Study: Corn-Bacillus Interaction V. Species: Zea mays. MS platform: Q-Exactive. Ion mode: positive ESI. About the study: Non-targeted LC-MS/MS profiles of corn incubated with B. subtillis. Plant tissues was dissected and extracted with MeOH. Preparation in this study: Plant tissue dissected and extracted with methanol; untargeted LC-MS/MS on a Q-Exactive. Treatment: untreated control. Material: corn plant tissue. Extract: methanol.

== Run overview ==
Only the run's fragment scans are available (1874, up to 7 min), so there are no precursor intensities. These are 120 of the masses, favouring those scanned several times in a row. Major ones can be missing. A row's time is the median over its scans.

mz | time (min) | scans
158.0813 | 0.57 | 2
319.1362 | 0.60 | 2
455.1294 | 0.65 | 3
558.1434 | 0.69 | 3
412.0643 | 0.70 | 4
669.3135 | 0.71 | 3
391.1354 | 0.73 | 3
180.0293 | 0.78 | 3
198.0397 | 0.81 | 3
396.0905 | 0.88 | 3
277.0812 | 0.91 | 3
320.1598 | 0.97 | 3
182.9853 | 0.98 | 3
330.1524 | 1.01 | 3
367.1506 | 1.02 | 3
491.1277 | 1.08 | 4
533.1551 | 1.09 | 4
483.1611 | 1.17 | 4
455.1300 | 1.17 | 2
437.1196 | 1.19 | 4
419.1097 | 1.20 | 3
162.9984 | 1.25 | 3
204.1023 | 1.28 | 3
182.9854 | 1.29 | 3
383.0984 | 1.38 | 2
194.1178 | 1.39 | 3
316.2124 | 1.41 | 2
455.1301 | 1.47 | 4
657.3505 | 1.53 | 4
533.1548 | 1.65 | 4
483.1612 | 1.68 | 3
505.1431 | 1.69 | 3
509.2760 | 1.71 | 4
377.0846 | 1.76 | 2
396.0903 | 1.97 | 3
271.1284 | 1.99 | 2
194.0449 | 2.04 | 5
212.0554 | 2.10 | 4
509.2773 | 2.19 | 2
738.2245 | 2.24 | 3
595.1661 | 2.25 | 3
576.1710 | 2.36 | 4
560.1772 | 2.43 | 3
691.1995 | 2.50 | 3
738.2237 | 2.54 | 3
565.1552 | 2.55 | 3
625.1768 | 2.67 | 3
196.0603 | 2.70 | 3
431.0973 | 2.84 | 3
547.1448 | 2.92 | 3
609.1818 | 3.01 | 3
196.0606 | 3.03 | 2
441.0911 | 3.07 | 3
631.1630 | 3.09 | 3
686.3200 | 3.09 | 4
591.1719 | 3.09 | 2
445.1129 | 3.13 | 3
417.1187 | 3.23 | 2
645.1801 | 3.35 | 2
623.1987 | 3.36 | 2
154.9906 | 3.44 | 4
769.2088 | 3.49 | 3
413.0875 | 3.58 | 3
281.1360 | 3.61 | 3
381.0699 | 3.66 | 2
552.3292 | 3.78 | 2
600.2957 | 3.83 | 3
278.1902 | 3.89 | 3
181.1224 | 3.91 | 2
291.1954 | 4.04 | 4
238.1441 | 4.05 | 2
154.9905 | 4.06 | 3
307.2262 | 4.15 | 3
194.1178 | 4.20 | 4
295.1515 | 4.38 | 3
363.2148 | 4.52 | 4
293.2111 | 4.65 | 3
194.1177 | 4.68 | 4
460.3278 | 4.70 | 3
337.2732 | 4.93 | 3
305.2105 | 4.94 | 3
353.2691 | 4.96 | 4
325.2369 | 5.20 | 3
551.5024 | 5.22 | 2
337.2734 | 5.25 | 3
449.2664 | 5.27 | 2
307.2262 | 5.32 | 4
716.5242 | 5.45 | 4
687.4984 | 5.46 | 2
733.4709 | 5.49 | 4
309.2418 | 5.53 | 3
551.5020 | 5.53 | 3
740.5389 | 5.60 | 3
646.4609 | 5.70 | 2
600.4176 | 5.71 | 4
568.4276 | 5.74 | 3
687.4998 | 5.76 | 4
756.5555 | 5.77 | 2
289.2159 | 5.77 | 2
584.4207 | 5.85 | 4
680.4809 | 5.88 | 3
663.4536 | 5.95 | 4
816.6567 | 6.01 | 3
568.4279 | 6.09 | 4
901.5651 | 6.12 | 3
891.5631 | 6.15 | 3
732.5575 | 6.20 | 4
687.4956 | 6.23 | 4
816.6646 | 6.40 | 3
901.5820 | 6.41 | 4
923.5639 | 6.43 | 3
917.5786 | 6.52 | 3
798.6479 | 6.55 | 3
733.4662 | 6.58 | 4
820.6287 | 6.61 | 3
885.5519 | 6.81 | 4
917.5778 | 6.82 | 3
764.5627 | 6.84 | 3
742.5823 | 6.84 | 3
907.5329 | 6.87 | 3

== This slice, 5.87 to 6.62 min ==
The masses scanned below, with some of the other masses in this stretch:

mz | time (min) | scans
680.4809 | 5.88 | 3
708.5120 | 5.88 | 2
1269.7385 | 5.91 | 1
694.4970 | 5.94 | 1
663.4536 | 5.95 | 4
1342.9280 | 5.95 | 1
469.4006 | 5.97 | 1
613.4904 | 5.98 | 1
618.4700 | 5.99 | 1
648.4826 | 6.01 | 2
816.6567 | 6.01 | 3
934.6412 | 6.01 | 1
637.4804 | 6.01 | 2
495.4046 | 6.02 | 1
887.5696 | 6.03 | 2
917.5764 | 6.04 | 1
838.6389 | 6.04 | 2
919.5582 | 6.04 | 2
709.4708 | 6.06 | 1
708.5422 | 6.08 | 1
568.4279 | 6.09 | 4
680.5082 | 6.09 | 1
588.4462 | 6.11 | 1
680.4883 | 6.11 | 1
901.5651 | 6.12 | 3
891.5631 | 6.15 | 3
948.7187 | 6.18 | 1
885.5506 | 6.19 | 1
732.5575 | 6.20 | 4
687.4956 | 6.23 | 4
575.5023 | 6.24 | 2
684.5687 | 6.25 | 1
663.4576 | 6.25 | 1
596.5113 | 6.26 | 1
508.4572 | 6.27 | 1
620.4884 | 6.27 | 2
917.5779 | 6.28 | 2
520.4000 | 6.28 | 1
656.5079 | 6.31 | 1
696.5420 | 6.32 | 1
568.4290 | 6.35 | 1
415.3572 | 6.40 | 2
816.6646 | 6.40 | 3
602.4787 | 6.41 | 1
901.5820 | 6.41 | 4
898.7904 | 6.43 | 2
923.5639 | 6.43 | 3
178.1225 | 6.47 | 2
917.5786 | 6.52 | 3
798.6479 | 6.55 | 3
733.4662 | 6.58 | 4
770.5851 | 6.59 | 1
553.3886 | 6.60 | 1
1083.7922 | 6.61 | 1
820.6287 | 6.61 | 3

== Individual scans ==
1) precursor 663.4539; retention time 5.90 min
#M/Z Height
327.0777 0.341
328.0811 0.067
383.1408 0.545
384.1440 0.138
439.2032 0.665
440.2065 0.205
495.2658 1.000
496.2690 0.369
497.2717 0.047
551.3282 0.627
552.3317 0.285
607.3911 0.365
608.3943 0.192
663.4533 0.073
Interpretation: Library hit: Tris(2,4-di-tert-butylphenyl)phosphate; C42H63O4P; [M+H]+; CC(C)(C)c1ccc(OP(=O)(Oc2ccc(C(C)(C)C)cc2C(C)(C)C)Oc2ccc(C(C)(C)C)cc2C(C)(C)C)c(C(C)(C)C)c1. Compound class: Organic acids and derivatives > Organic phosphoric acids and derivatives.
Peak assignments:
  327.0777: C18H16O4P+
  383.1408: C22H24O4P+
  439.2032: C26H32O4P+
  495.2658: C30H40O4P+
  551.3282: C34H48O4P+
  607.3911: C38H56O4P+ (loss of C4H8)
  663.4533: C42H64O4P+ (precursor)

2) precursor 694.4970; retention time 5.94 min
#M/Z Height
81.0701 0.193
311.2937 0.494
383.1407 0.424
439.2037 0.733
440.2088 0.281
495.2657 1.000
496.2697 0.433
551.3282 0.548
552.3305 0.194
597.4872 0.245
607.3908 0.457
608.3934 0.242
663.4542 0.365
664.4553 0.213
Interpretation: Precursor loses CH5N to 663.4542. Low-mass fragments fit 81.0701 C6H9+. No confident formula. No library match.

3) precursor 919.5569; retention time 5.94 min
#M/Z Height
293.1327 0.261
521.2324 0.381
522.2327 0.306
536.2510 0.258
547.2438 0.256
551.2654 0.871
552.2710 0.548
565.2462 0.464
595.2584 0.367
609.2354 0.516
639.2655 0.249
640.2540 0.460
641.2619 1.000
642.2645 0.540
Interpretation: No confident formula. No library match.

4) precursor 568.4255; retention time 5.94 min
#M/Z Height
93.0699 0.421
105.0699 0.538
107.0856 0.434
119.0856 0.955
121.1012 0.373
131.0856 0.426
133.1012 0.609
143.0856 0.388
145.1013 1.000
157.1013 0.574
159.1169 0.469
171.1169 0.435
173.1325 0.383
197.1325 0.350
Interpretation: Low-mass fragments fit 173.1325 C13H17+, 171.1169 C13H15+, 159.1169 C12H15+, 157.1013 C12H13+, 145.1013 C11H13+, 143.0856 C11H11+, 133.1012 C10H13+, 131.0856 C10H11+, 121.1012 C9H13+, 119.0856 C9H11+, 107.0856 C8H11+, 105.0699 C8H9+, 93.0699 C7H9+. No confident formula. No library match.

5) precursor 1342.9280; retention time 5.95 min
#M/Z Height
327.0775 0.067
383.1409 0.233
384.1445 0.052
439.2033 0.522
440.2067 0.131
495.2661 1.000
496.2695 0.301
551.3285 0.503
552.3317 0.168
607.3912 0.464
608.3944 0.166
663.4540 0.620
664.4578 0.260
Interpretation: Appears at about the same time as scan 1, and the two masses fit one molecule, C42H63O4P, as [M+H]+ there and [2M+NH4]+ here. That would make the ion C84H130NO8P2+.

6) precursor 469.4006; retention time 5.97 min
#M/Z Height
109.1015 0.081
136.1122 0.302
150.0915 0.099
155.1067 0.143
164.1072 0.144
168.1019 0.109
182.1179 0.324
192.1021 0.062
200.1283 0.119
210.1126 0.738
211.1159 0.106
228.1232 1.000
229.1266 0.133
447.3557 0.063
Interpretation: Low-mass fragments fit 136.1122 C9H14N+, 109.1015 C8H13+. Formula candidates: C27H53N2O4+ 0.30. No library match.

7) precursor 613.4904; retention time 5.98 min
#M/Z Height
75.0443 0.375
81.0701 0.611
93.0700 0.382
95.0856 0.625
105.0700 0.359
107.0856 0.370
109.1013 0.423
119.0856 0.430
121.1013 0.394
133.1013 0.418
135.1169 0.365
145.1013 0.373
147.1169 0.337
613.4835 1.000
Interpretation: Low-mass fragments fit 147.1169 C11H15+, 145.1013 C11H13+, 135.1169 C10H15+, 133.1013 C10H13+, 121.1013 C9H13+, 119.0856 C9H11+, 109.1013 C8H13+, 107.0856 C8H11+, 105.0700 C8H9+, 95.0856 C7H11+, 93.0700 C7H9+, 81.0701 C6H9+, 75.0443 C3H7O2+. No confident formula. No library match.

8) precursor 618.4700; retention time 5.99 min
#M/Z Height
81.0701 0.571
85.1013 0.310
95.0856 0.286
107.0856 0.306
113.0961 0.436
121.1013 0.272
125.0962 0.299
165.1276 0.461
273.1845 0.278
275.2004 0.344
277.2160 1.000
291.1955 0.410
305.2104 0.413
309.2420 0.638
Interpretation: Low-mass fragments fit 121.1013 C9H13+, 107.0856 C8H11+, 95.0856 C7H11+, 85.1013 C6H13+, 81.0701 C6H9+. Formula candidates: C37H64NO6+ 0.22. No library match.

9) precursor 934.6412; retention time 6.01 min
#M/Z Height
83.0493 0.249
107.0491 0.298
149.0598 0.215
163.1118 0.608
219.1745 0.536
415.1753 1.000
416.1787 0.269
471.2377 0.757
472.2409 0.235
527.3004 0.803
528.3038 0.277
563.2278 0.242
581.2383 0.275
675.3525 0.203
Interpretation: [M+NH4]+ of C56H84O10, probably CC(C)(C)c1cc(CCC(=O)OCC(CO)(COC(=O)CCc2cc(C(C)(C)C)c(O)c(C(C)(C)C)c2)COC(=O)CCc2cc(C(C)(C)C)c(O)c(C(C)(C)C)c2)cc(C(C)(C)C)c1O. (p = 0.75).
Peak assignments:
  83.0493: C5H7O+
  107.0491: C7H7O+ hydroxybenzyl
  149.0598: C9H9O2+
  163.1118: C11H15O+
  219.1745: C15H23O+ (piece *Cc1cc(C(C)(C)C)c(O)c(C(C)(C)C)c1)
  415.1753: C23H27O7+
  471.2377: C27H35O7+
  527.3004: C31H43O7+
  581.2383: C32H37O10+
Structure candidates for C56H84O10 [M+NH4]+, most likely first:
  0.75 CC(C)(C)c1cc(CCC(=O)OCC(CO)(COC(=O)CCc2cc(C(C)(C)C)c(O)c(C(C)(C)C)c2)COC(=O)CCc2cc(C(C)(C)C)c(O)c(C(C)(C)C)c2)cc(C(C)(C)C)c1O
  0.25 something else

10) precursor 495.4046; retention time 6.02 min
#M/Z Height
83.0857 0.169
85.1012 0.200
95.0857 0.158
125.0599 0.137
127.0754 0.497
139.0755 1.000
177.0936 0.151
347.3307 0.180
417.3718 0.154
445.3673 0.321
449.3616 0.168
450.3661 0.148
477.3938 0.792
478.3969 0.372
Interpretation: Ion formula C30H55O5+; adduct and structure open. (p = 0.99).
Peak assignments:
  83.0857: C6H11+
  85.1012: C6H13+
  95.0857: C7H11+
  125.0599: C7H9O2+
  127.0754: C7H11O2+
  139.0755: C8H11O2+
  347.3307: C24H43O+
  417.3718: C28H49O2+ (loss of C2H6O3)
  445.3673: C29H49O3+
  449.3616: C28H49O4+ (loss of C2H6O)
  477.3938: C30H53O4+ (loss of H2O)

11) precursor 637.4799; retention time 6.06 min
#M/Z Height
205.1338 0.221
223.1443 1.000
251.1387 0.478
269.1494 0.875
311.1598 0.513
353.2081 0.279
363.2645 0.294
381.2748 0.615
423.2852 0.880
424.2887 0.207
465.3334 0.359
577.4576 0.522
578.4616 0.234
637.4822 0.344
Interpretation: Precursor loses C2H4O2 to 577.4576. Formula candidates: C36H65N2O7+ 0.30. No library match.

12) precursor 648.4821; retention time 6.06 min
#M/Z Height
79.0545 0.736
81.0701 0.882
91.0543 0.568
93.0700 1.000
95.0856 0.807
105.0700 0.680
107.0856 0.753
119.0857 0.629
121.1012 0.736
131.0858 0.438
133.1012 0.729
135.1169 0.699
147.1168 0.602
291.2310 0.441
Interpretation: Low-mass fragments fit 147.1168 C11H15+, 135.1169 C10H15+, 133.1012 C10H13+, 131.0858 C10H11+, 121.1012 C9H13+, 119.0857 C9H11+, 107.0856 C8H11+, 105.0700 C8H9+, 95.0856 C7H11+, 93.0700 C7H9+, 91.0543 C7H7+, 81.0701 C6H9+, 79.0545 C6H7+. Often a marker: 91.0543 (benzyl or tropylium); isomers are possible. Formula candidates: C38H66NO7+ 0.44. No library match.

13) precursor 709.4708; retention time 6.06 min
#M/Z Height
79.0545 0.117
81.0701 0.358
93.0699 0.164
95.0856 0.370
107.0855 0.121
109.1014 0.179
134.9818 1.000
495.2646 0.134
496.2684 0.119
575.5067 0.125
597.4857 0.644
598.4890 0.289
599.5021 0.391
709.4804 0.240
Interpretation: Low-mass fragments fit 109.1014 C8H13+, 107.0855 C8H11+, 95.0856 C7H11+, 93.0699 C7H9+, 81.0701 C6H9+, 79.0545 C6H7+. No confident formula. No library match.

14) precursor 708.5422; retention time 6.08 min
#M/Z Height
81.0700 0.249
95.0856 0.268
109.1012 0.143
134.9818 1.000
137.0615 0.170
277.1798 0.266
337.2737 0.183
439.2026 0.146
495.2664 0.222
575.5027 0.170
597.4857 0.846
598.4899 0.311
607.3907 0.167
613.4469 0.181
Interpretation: Low-mass fragments fit 109.1012 C8H13+, 95.0856 C7H11+, 81.0700 C6H9+. No confident formula. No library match.

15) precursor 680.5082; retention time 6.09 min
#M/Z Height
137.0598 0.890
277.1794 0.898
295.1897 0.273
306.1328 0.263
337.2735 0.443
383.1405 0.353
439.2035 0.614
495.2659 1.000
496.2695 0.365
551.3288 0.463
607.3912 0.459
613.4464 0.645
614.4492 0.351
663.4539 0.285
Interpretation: Best ion formula, uncertain: C39H70NO8+. A better scan would help confirm this.

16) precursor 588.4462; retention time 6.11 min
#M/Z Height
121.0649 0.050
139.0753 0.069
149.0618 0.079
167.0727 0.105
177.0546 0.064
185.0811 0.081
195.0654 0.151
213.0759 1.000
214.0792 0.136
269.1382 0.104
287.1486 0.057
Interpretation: Likely formula C32H58O8 ([M+NH4]+, ion C32H62NO8+). (p = 0.87). Likely class: Carboxylic acids and derivatives.
Peak assignments:
  121.0649: C8H9O+
  139.0753: C8H11O2+
  167.0727: C12H9N+•
  177.0546: C10H9O3+
  185.0811: C9H13O4+
  195.0654: C10H11O4+
  213.0759: C10H13O5+
  269.1382: C14H21O5+
  287.1486: C14H23O6+
Structure candidates for C32H58O8 [M+NH4]+, most likely first:
  0.27 tris(2-ethylhexyl) 2-acetyloxypropane-1,2,3-tricarboxylate, CCCCC(CC)COC(=O)CC(CC(=O)OCC(CC)CCCC)(OC(C)=O)C(=O)OCC(CC)CCCC
  0.73 something else

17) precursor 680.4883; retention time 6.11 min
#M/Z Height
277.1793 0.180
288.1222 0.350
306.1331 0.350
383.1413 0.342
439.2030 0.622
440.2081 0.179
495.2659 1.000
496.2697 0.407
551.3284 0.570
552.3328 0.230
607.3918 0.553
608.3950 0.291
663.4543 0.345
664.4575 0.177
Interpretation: No confident formula. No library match.

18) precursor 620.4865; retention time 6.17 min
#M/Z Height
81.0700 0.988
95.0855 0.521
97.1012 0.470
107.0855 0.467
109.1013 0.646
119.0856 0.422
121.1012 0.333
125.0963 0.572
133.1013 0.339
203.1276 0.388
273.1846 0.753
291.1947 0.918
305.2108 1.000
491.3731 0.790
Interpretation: Low-mass fragments fit 133.1013 C10H13+, 121.1012 C9H13+, 119.0856 C9H11+, 109.1013 C8H13+, 107.0855 C8H11+, 97.1012 C7H13+, 95.0855 C7H11+, 81.0700 C6H9+. Formula candidates: C37H66NO6+ 0.34. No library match.

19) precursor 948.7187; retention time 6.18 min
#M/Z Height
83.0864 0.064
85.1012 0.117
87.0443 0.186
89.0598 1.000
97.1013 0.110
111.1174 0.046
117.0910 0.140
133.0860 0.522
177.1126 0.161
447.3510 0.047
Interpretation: Likely formula C48H98O16 ([M+NH4]+, ion C48H102NO16+). (p = 0.87).
Peak assignments:
  83.0864: C6H11+
  85.1012: C6H13+
  87.0443: C4H7O2+
  89.0598: C4H9O2+
  97.1013: C7H13+
  111.1174: C8H15+
  117.0910: C6H13O2+
  133.0860: C6H13O3+
  177.1126: C8H17O4+
Structure candidates for C48H98O16 [M+NH4]+, most likely first:
  0.48 CCCCCCCCCCCCCCCCCCOCCOCCOCCOCCOCCOCCOCCOCCOCCOCCOCCOCCOCCOCCOCCO
  0.52 something else

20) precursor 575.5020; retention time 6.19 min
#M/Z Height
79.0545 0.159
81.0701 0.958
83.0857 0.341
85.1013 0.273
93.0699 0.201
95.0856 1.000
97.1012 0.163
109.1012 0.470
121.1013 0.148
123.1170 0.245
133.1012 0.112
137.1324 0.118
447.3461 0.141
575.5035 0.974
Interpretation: Formula candidates: C37H67O4+ 0.77. If C37H67O4+: fragments: 447.3461 C28H47O4+, 137.1324 C10H17+, 133.1012 C10H13+, 123.1170 C9H15+, 121.1013 C9H13+, 109.1012 C8H13+, 97.1012 C7H13+, 95.0856 C7H11+, 93.0699 C7H9+, 85.1013 C6H13+, 83.0857 C6H11+, 81.0701 C6H9+, 79.0545 C6H7+. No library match.

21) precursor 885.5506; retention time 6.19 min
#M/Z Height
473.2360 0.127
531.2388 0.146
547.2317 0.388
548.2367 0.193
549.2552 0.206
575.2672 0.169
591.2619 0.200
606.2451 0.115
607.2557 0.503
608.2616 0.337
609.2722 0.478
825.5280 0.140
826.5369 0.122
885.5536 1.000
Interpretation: Likely formula C55H72N4O6 ([M+H]+, ion C55H73N4O6+). (p = 0.74). Likely class: Tetrapyrroles and derivatives. A better scan would help confirm this.
Peak assignments:
  473.2360: C31H29N4O+
  531.2388: C33H31N4O3+
  547.2317: C33H31N4O4+
  575.2672: C35H35N4O4+
  591.2619: C35H35N4O5+
  606.2451: C35H34N4O6+•
  607.2557: C35H35N4O6+
  608.2616: C35H36N4O6+•
  609.2722: C35H37N4O6+
  825.5280: C53H69N4O4+ (loss of C2H4O2)
  885.5536: C55H73N4O6+ (precursor)
Structure candidates for C55H72N4O6 [M+H]+, most likely first:
  0.22 Pheophytin-b, C=Cc1c(C)c2cc3nc(c4c5[nH]c(cc6nc(cc1[nH]2)C(C=O)=C6CC)c(C)c5C(=O)C4C(=O)OC)C(CCC(=O)OCC=C(C)CCCC(C)CCCC(C)CCCC(C)C)C3C
  0.07 C=CC1=C(C)c2cc3[nH]c(c4c5nc(cc6[nH]c(cc1n2)c(C=O)c6CC)C(C)=C5C(=O)C4C(=O)OC)C(CCC(=O)OCC=C(C)CCCC(C)CCCC(C)CCCC(C)C)C3C
  0.03 C=CC1=C(CO)c2cc3[nH]c(cc4nc(c5c6[nH]c(cc1n2)c(C)c6C(O)=C5C(=O)OC)C(CCC(=O)OCC=C(C)CCCC(C)CCCC(C)CCCC(C)C)C4C)c(C)c3C=C
  0.03 CCC1=C(C)c2cc3[nH]c(cc4nc(c5c6[nH]c(cc1n2)c(C)c6C(=O)C=5C(=O)OC)C(CCC(=O)OCC=C(C)CCCC(C)CCCC(C)CCCC(C)C)=C4C)c(C)c3=C(C)O
  0.03 CCC1=C(C)c2cc3[nH]c(cc4nc(c5c6[nH]c(cc1n2)c(C)c6C(O)=C5C(=O)OC)C(CCC(=O)OCC=C(C)CCCC(C)CCCC(C)CCCC(C)C)=C4C)c(C)c3C(C)=O
  0.62 something else

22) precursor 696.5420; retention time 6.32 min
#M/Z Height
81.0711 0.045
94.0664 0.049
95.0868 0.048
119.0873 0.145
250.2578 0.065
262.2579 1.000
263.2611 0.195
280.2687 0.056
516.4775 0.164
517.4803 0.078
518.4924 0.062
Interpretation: HexCer 34:3;O2, C40H73NO8, [M+H]+ (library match). Class: hexosylceramide.
Peak assignments:
  516.4775: C34H62NO2+
  518.4924: C34H64NO2+

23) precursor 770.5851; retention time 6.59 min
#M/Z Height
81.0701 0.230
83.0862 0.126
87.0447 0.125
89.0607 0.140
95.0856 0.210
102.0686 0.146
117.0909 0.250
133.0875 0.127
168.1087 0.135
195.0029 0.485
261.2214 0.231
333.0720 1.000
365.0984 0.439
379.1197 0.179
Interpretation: Low-mass fragments fit 95.0856 C7H11+, 89.0607 C4H9O2+, 87.0447 C4H7O2+, 83.0862 C6H11+, 81.0701 C6H9+. No confident formula. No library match.

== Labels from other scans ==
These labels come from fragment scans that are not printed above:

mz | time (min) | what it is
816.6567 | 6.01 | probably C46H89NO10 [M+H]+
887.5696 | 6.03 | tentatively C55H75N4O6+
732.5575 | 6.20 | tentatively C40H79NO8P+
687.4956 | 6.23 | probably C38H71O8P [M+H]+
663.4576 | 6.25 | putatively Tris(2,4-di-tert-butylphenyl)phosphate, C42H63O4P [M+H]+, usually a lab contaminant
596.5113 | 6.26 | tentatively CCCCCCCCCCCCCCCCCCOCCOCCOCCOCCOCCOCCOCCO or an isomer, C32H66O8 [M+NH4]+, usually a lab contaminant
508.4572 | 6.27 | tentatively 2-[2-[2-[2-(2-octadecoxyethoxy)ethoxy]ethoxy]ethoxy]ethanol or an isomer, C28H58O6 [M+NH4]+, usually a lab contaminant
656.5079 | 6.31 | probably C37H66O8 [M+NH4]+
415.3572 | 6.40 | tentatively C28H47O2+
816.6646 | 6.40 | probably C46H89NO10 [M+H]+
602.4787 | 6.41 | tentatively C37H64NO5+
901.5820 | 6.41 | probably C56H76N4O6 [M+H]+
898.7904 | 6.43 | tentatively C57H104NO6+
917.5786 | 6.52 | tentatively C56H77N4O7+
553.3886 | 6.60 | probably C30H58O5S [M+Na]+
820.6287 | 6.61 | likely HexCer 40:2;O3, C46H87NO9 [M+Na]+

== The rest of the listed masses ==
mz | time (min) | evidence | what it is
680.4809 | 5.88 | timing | probably [M+NH4]+ of the molecule that gives 663.4536 (putatively Tris(2,4-di-tert-butylphenyl)phosphate), usually a lab contaminant
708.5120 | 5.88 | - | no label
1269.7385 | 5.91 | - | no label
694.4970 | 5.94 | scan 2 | no label
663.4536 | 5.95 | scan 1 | putatively Tris(2,4-di-tert-butylphenyl)phosphate, C42H63O4P [M+H]+, usually a lab contaminant
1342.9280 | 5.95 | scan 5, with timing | probably [2M+NH4]+ of the molecule that gives 663.4536 (putatively Tris(2,4-di-tert-butylphenyl)phosphate), usually a lab contaminant
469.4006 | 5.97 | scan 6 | no label
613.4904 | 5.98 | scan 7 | no label
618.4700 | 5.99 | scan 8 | no label
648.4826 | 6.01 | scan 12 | no label
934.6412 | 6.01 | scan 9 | likely CC(C)(C)c1cc(CCC(=O)OCC(CO)(COC(=O)CCc2cc(C(C)(C)C)c(O)c(C(C)(C)C)c2)COC(=O)CCc2cc(C(C)(C)C)c(O)c(C(C)(C)C)c2)cc(C(C)(C)C)c1O, C56H84O10 [M+NH4]+, usually a lab contaminant
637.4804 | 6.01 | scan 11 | no label
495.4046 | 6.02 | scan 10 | C30H55O5+
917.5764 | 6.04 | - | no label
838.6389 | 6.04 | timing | probably [M+Na]+ of the molecule that gives 816.6567 (C46H89NO10)
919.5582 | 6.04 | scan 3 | no label
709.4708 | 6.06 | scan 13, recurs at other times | no label (perhaps background, or a peak's tail)
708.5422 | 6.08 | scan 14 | no label
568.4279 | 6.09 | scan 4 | no label
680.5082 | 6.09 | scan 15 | tentatively C39H70NO8+
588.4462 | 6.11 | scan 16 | probably C32H58O8 [M+NH4]+
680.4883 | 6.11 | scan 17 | no label
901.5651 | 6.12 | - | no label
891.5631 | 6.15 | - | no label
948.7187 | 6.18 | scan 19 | probably C48H98O16 [M+NH4]+
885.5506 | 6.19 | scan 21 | probably C55H72N4O6 [M+H]+
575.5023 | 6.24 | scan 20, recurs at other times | no label (perhaps background, or a peak's tail)
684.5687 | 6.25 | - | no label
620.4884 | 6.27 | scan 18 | no label
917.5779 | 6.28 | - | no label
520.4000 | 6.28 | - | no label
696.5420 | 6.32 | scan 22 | putatively HexCer 34:3;O2, C40H73NO8 [M+H]+
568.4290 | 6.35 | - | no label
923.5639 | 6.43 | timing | probably [M+Na]+ of the molecule that gives 901.5820 (C56H76N4O6)
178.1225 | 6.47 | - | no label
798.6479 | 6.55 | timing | probably [M+H]+ of the molecule that gives 820.6287 (likely HexCer 40:2;O3)
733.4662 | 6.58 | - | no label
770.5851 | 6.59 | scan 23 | no label
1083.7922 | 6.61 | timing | probably [2M+Na]+ of the molecule that gives 553.3886 (C30H58O5S)

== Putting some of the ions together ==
- At 5.95 min, 3 masses probably come from one molecule, putatively Tris(2,4-di-tert-butylphenyl)phosphate (C42H63O4P), usually a lab contaminant: 663.4536 [M+H]+, 680.4809 [M+NH4]+ and 1342.9280 [2M+NH4]+.
- At 6.01 min, 2 masses probably come from one molecule, C46H89NO10: 816.6567 [M+H]+ and 838.6389 [M+Na]+.
- At 6.41 min, 2 masses probably come from one molecule, C56H76N4O6: 901.5820 [M+H]+ and 923.5639 [M+Na]+.
- At 6.60 min, 2 masses probably come from one molecule, C30H58O5S: 553.3886 [M+Na]+ and 1083.7922 [2M+Na]+.
- At 6.61 min, 2 masses probably come from one molecule, likely HexCer 40:2;O3 (C46H87NO9): 820.6287 [M+Na]+ and 798.6479 [M+H]+.